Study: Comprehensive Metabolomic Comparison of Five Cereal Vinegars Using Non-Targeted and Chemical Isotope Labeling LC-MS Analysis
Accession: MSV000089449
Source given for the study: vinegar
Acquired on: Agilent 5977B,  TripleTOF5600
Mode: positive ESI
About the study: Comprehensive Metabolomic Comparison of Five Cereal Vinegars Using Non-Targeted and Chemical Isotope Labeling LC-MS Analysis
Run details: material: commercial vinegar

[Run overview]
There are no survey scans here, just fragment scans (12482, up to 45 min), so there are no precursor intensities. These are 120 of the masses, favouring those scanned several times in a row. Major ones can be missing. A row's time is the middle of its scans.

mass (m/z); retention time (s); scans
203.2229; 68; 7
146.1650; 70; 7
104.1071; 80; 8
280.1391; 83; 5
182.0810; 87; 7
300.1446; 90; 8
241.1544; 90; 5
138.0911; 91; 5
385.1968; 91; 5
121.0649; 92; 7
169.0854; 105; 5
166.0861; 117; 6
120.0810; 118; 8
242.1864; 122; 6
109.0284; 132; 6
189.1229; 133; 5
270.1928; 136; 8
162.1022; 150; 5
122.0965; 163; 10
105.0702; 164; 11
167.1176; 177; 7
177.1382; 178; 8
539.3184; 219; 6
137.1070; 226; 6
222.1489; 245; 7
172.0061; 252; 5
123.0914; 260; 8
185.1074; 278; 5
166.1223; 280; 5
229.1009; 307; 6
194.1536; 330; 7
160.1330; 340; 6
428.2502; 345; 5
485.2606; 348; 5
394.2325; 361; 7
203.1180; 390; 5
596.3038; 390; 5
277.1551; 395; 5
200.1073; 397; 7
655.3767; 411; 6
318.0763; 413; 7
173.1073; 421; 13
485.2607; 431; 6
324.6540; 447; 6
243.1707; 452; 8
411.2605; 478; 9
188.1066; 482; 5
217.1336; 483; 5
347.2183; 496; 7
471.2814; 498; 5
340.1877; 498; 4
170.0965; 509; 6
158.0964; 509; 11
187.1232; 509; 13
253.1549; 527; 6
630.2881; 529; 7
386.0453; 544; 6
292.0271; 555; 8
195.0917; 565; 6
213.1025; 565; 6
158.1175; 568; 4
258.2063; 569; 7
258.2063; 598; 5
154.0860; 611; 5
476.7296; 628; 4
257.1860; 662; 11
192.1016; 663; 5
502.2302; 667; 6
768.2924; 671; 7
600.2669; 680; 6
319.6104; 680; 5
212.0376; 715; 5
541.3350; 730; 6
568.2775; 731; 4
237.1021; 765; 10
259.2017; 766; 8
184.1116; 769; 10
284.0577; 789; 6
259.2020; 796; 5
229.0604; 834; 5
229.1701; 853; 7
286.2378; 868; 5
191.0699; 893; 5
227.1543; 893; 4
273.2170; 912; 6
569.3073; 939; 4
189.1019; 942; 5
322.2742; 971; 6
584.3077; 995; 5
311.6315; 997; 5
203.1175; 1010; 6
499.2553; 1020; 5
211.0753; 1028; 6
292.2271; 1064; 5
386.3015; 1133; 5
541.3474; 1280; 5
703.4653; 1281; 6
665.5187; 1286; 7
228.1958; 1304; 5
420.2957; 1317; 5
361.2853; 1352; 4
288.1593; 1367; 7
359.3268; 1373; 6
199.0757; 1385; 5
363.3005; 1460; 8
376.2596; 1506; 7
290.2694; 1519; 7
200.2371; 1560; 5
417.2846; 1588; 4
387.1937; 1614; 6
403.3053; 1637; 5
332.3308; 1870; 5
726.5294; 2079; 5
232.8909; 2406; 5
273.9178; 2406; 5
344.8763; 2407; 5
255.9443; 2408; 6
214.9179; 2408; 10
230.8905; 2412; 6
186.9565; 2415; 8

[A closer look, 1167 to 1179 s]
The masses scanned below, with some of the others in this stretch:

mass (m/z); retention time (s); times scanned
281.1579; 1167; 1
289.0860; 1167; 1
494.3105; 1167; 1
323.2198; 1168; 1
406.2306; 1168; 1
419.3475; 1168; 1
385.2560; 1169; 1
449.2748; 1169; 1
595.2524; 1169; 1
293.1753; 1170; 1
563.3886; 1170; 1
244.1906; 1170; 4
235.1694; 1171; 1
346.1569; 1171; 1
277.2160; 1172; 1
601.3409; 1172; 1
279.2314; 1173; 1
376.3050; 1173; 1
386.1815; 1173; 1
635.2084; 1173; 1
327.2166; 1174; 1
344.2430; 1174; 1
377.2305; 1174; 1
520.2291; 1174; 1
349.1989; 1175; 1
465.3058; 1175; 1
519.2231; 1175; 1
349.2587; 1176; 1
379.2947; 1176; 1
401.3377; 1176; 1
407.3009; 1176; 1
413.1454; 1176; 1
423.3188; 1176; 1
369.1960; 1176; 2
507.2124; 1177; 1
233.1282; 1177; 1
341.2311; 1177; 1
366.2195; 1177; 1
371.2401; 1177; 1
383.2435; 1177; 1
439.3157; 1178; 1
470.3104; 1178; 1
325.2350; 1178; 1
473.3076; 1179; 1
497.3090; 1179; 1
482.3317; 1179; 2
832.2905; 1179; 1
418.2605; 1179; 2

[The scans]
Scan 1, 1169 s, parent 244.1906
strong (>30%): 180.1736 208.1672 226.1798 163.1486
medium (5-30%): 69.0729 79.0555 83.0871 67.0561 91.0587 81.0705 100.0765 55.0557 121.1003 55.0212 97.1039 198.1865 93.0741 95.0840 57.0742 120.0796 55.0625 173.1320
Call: Ion formula C13H26NO3+; adduct and structure open. Another ion of the same compound would help confirm this.

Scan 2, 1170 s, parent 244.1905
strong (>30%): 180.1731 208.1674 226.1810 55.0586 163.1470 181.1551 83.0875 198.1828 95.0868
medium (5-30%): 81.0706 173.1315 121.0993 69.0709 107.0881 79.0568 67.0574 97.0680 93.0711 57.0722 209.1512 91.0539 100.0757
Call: Ion formula C13H26NO3+; adduct and structure open. Another ion of the same compound would help confirm this.

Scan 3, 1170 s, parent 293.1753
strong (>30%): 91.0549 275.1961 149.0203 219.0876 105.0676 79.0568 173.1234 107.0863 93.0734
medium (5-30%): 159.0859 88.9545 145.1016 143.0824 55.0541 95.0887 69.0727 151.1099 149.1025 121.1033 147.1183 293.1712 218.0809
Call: Ion formula C17H25O4+; adduct and structure open. Some main peaks are unassigned, so the spectrum may be mixed.

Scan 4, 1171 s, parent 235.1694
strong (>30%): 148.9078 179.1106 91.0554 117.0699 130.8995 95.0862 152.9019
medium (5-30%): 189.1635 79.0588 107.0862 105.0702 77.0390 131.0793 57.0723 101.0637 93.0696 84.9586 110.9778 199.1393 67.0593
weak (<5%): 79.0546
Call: Mass differences fit CH2O2 to 189.1635. Low-mass fragments fit 117.0699 C9H9+, 107.0862 C8H11+, 105.0702 C8H9+, 95.0862 C7H11+, 93.0696 C7H9+, 91.0554 C7H7+, 77.0390 C6H5+. Formula: undetermined. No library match.

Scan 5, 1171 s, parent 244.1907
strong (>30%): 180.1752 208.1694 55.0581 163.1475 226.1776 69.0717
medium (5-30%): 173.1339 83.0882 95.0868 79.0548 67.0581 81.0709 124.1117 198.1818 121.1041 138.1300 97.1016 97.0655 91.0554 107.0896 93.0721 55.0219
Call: Ion formula C13H26NO3+; adduct and structure open. (p = 1.00).
Assigned peaks:
m/z 79.0548 C6H7+
m/z 81.0709 C6H9+ (loss of C7H17NO3)
m/z 91.0554 C7H7+
m/z 95.0868 C7H11+ (loss of C6H15NO3)
m/z 97.0655 C6H9O+ (loss of C7H17NO2)
m/z 97.1016 C7H13+ (loss of C6H13NO3)
m/z 124.1117 C8H14N+ (loss of C5H12O3)
m/z 163.1475 C12H19+
m/z 173.1339 C13H17+
m/z 180.1752 C12H22N+ (loss of CH2O2 + H2O)
m/z 208.1694 C13H22NO+ (loss of 2 H2O)

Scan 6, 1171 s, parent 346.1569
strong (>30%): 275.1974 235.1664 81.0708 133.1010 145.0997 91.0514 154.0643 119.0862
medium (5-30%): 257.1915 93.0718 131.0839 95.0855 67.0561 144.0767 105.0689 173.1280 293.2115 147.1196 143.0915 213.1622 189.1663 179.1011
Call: Ion formula probably C21H20N3O2+. A better scan would help confirm this. Some main peaks are unassigned, so the spectrum may be mixed.

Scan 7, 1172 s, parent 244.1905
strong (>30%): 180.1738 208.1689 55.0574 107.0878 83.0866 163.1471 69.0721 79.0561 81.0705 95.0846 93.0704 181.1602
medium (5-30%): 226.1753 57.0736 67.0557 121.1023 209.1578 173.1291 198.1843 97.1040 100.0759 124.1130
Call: Ion formula C13H26NO3+; adduct and structure open. Another ion of the same compound would help confirm this.

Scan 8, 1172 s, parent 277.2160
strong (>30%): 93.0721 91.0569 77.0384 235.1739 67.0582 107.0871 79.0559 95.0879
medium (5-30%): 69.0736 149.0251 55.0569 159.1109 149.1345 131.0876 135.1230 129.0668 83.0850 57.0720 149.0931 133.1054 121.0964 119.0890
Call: Ion formula C18H29O2+; adduct and structure open. Some main peaks are unassigned, so the spectrum may be mixed.

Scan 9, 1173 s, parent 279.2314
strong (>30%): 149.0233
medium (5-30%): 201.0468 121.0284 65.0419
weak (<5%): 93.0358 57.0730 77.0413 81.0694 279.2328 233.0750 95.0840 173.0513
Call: Ion formula probably C18H31O2+. The call may need more than this one scan. Some main peaks are unassigned, so the spectrum may be mixed.

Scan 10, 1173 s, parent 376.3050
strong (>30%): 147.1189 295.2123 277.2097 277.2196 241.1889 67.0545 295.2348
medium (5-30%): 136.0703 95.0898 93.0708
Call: Low-mass fragments fit 93.0708 C7H9+, 67.0545 C5H7+. Formula: undetermined. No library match.

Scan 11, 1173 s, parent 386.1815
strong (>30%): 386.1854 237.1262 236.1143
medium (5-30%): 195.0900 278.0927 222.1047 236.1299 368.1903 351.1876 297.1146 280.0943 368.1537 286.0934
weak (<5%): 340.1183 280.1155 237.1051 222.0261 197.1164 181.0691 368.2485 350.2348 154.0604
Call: Formula: undetermined. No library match.

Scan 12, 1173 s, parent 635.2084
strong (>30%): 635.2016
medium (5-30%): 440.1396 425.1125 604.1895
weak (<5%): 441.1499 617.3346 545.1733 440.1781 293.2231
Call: Tentative formulas, best first: C29H35N2O14+ 0.10. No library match.

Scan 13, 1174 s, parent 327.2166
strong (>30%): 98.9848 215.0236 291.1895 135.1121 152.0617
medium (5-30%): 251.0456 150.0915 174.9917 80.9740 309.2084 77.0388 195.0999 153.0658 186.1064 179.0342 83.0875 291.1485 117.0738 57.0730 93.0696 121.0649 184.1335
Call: Ion formula probably C18H31O5+. The call may need more than this one scan. Some main peaks are unassigned, so the spectrum may be mixed.

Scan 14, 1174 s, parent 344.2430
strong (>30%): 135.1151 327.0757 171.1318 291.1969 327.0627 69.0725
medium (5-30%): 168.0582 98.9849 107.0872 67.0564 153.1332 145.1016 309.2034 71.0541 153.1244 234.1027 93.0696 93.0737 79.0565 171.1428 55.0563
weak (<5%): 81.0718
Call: Low-mass fragments fit 145.1016 C11H13+, 93.0696 C7H9+. Formula: undetermined. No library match.

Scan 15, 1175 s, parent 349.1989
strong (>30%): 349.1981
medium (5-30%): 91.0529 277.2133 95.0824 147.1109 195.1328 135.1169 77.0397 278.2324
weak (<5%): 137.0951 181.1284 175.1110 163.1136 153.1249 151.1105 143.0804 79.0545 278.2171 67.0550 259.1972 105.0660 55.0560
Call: Low-mass fragments fit 135.1169 C10H15+, 105.0660 C3H9N2O2+, 79.0545 C6H7+, 77.0397 C6H5+, 67.0550 C5H7+. Formula: undetermined. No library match.

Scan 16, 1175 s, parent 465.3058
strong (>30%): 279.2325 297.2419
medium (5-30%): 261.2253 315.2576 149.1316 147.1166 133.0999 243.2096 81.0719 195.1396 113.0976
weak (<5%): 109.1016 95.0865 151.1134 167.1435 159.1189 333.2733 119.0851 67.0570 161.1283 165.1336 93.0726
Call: Ion C23H45O9+, likely [M+H]+ of C23H44O9; structure open. Some main peaks are unassigned, so the spectrum may be mixed.

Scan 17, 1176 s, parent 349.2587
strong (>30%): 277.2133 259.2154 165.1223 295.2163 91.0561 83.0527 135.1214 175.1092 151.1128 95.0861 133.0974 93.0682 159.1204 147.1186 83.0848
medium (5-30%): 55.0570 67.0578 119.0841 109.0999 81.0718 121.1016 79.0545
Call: Ion formula probably C18H37O6+.

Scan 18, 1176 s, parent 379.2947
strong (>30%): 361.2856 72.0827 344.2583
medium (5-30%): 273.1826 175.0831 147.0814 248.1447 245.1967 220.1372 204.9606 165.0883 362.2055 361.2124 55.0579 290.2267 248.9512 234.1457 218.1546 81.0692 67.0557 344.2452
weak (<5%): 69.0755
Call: Ion C22H39N2O3+, likely [M+H]+ of C22H38N2O3; structure open.

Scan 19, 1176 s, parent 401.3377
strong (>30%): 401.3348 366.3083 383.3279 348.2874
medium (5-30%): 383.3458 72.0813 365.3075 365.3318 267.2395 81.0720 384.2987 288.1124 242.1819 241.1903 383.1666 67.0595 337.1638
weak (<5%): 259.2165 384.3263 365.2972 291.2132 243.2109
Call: Mass differences fit H2O to 383.3279. Low-mass fragments fit 72.0813 C4H10N+. Formula: undetermined. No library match.

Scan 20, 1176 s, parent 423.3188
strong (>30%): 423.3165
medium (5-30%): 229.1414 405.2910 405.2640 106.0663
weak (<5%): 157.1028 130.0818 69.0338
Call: Low-mass fragments fit 157.1028 C12H13+, 106.0663 C7H8N+. Formula: undetermined. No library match.

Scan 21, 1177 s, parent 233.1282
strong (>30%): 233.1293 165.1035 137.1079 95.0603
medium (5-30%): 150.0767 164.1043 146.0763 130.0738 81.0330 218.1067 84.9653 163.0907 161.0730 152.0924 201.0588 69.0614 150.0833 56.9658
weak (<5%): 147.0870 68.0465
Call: Ion formula probably C13H17N2O2+. (p = 0.74).
Assigned peaks:
m/z 81.0330 C5H5O+ (loss of C8H12N2O)
m/z 95.0603 C5H7N2+ (loss of C8H10O2)
m/z 137.1079 C8H13N2+ (loss of C5H4O2)
m/z 165.1035 C9H13N2O+ (loss of C4H4O)
m/z 218.1067 C12H14N2O2+•
m/z 233.1293 C13H17N2O2+ precursor

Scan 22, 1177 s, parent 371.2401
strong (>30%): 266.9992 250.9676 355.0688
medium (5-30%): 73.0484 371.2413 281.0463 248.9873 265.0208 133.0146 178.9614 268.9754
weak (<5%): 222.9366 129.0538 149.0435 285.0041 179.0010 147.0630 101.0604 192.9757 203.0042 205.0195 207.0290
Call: Reads as siloxane background ion. (p = 0.95)

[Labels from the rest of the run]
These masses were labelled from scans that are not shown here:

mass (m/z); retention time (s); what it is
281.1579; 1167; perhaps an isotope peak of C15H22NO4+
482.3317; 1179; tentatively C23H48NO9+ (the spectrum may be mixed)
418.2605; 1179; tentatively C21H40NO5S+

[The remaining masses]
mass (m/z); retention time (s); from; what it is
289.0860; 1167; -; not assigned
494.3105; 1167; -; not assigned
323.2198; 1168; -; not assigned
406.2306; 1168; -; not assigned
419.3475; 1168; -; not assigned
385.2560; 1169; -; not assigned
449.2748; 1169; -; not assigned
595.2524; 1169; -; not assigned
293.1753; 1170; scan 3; probably C17H25O4+ (the spectrum may be mixed)
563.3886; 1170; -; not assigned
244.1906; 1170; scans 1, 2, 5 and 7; probably C13H26NO3+
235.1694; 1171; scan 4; not assigned
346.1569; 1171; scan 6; tentatively C21H20N3O2+ (the spectrum may be mixed)
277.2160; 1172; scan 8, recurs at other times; probably C18H29O2+ (the spectrum may be mixed) (perhaps background, or a peak's tail)
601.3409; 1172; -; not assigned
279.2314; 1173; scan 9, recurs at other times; tentatively C18H31O2+ (the spectrum may be mixed) (perhaps background, or a peak's tail)
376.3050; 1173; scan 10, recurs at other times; not assigned (perhaps background, or a peak's tail)
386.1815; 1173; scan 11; not assigned
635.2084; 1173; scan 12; not assigned
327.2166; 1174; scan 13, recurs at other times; tentatively C18H31O5+ (the spectrum may be mixed) (perhaps background, or a peak's tail)
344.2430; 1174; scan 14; not assigned
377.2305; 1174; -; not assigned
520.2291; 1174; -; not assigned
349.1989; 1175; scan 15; not assigned
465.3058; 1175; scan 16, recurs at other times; probably C23H44O9 [M+H]+ (the spectrum may be mixed) (perhaps background, or a peak's tail)
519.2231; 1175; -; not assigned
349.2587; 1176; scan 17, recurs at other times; tentatively C18H37O6+ (perhaps background, or a peak's tail)
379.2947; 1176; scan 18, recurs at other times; probably C22H38N2O3 [M+H]+ (perhaps background, or a peak's tail)
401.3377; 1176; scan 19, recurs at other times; not assigned (perhaps background, or a peak's tail)
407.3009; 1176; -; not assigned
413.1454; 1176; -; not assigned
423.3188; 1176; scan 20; not assigned
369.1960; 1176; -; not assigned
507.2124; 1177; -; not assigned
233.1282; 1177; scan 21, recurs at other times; tentatively C13H17N2O2+ (perhaps background, or a peak's tail)
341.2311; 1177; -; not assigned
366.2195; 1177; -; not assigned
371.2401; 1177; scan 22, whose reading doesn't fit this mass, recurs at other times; not assigned (perhaps background, or a peak's tail)
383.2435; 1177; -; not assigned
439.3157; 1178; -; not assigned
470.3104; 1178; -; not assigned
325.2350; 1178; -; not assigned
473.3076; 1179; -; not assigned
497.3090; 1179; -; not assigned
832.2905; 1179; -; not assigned